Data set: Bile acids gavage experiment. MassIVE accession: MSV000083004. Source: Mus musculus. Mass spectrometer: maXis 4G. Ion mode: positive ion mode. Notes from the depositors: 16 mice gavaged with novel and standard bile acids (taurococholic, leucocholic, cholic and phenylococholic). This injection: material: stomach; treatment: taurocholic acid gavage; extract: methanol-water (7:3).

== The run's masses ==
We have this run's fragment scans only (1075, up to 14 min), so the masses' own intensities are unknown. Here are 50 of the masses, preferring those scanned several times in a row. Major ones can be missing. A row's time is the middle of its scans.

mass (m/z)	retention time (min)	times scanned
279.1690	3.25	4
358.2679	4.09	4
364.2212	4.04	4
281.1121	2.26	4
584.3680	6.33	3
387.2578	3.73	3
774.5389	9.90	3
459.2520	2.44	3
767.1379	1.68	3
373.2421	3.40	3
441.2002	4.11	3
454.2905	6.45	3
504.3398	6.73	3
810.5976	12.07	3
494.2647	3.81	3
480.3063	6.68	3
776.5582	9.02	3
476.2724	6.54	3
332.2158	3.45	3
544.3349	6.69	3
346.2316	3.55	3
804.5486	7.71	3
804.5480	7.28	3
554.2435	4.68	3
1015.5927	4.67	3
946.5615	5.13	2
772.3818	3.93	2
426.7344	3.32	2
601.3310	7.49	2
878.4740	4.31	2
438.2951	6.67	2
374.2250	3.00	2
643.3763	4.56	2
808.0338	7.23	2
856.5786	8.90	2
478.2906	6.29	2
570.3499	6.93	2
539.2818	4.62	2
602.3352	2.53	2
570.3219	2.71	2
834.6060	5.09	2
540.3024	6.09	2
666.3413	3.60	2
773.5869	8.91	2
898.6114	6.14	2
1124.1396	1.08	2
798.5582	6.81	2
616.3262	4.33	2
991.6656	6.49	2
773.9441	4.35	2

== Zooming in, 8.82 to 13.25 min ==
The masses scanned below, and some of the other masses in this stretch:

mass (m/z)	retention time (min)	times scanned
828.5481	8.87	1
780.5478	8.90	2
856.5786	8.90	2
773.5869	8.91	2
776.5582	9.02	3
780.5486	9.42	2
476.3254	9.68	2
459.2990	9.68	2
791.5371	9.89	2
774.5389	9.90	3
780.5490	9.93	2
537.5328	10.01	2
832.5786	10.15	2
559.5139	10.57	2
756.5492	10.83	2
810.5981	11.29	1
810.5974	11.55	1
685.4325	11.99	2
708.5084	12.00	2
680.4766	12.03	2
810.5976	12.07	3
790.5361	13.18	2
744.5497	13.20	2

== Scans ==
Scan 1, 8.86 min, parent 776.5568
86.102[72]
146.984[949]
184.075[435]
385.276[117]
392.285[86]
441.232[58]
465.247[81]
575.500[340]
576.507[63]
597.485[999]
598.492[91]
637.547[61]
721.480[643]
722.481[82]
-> Tentative composition C45H79NO7P+. The call may need more than this one scan.
Annotated peaks:
- 146.984 C4H4O4P+
- 184.075 C12H10NO+
- 597.485 C32H70O7P+

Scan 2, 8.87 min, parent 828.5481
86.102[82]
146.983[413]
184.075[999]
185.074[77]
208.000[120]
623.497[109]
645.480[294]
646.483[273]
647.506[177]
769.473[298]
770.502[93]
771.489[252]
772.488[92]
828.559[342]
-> Ion formula C46H80NNaO8P+; adduct and structure open. Likely class: Glycerophospholipids. This ion alone may not settle the call.
Annotated peaks:
- 184.075 C12H10NO+
- 647.506 C43H67O4+
- 772.488 C42H72NNaO8P+
- 828.559 C46H80NNaO8P+ (precursor)

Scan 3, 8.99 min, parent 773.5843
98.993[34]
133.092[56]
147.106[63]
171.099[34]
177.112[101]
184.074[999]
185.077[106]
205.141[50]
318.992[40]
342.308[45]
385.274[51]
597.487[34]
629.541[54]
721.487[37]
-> Tentative composition C43H83NO8P+.

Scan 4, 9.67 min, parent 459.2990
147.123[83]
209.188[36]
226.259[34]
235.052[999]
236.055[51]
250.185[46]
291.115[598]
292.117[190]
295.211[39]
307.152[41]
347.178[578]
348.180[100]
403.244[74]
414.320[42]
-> Likely formula C28H43O3P ([M+H]+, ion C28H44O3P+). Likely class: Benzene and substituted derivatives.
Candidates for C28H43O3P [M+H]+, with the chance of each:
- 0.49 bis(2,4-ditert-butylphenyl) hydrogen phosphite, CC(C)(C)c1ccc(OP(O)Oc2ccc(C(C)(C)C)cc2C(C)(C)C)c(C(C)(C)C)c1
- 0.03 bis(3,5-ditert-butylphenyl) hydrogen phosphite, CC(C)(C)c1cc(OP(O)Oc2cc(C(C)(C)C)cc(C(C)(C)C)c2)cc(C(C)(C)C)c1
- 0.03 bis(3,4-ditert-butylphenyl) hydrogen phosphite, CC(C)(C)c1ccc(OP(O)Oc2ccc(C(C)(C)C)c(C(C)(C)C)c2)cc1C(C)(C)C
- 0.45 something else
Annotated peaks:
- 235.052 C12H12O3P+
- 291.115 C16H20O3P+
- 347.178 C20H28O3P+

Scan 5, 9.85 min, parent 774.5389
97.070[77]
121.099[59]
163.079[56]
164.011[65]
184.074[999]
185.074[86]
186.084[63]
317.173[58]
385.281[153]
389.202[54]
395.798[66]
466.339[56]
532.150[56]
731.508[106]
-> Ion formula C45H77NO7P+; adduct and structure open. Likely class: Glycerophospholipids.
Annotated peaks:
- 164.011 C4H7NO4P+
- 184.074 C5H15NO4P+
- 317.173 C12H30O7P+

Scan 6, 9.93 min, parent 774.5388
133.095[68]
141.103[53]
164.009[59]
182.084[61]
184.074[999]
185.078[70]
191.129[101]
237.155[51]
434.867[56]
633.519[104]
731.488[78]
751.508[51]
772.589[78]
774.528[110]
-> Tentative composition C45H77NO7P+. Likely class: Glycerophospholipids.
Annotated peaks:
- 184.074 C5H15NO4P+
- 191.129 C9H19O4+

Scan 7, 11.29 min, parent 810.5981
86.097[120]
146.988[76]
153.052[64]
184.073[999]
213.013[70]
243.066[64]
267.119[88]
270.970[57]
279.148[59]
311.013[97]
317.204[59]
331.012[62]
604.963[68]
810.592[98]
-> Fragments are those of a phosphatidylcholine. Mass fits PC 38:4, C46H84NO8P, as [M+H]+. Sum composition; the individual chains are not resolved.
Annotated peaks:
- 86.097 C5H12N+
- 184.073 C5H15NO4P+
- 243.066 C14H11O4+

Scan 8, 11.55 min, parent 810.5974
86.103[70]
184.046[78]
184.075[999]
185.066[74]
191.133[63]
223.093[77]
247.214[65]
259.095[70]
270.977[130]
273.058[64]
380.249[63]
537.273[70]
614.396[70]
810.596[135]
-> [M+H]+ of PC 38:4, C46H84NO8P (rule-based lipid annotation).
Annotated peaks:
- 259.095 C8H20O7P+
- 810.596 C46H85NO8P+ (precursor)

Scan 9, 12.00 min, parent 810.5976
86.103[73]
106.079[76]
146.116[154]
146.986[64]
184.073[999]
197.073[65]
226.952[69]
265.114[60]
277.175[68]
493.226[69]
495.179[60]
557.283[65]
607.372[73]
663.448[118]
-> Likely formula C46H84NO8P ([M+H]+, ion C46H85NO8P+). Likely class: Glycerophospholipids.
Annotated peaks:
- 184.073 C5H15NO4P+

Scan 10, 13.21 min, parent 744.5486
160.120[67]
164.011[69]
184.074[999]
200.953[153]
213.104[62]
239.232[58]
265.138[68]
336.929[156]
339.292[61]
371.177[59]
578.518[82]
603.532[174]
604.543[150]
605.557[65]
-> Ion formula C41H79NO8P+; adduct and structure open. Likely class: Glycerophospholipids.
Annotated peaks:
- 164.011 C4H7NO4P+
- 184.074 C5H15NO4P+
- 371.177 C22H28O3P+
- 604.543 C35H75NO4P+

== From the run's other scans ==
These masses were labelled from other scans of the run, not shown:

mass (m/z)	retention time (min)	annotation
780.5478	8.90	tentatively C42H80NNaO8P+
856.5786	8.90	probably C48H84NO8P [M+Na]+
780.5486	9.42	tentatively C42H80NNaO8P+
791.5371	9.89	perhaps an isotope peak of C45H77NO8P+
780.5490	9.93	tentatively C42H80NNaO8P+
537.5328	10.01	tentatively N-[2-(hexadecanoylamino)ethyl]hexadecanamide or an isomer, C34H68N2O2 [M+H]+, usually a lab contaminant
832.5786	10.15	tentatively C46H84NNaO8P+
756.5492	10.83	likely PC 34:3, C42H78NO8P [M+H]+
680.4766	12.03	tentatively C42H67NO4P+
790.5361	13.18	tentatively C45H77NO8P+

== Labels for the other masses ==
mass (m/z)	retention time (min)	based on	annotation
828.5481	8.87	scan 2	probably C46H80NNaO8P+
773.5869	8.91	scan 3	perhaps an isotope peak of C43H83NO8P+
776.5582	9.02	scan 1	tentatively C45H79NO7P+
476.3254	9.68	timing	probably [M+NH4]+ of the molecule that gives 459.2990 (C28H43O3P)
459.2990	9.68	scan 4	probably C28H43O3P [M+H]+
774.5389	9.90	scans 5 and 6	C45H77NO7P+
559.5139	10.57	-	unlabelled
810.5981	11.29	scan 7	PC 38:4, C46H84NO8P [M+H]+
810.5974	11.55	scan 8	PC 38:4, C46H84NO8P [M+H]+
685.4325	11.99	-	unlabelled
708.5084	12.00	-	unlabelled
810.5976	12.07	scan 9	probably C46H84NO8P [M+H]+
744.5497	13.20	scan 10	C41H79NO8P+

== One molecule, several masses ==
- At 9.68 min, 2 masses probably come from one molecule, C28H43O3P: 459.2990 [M+H]+ and 476.3254 [M+NH4]+.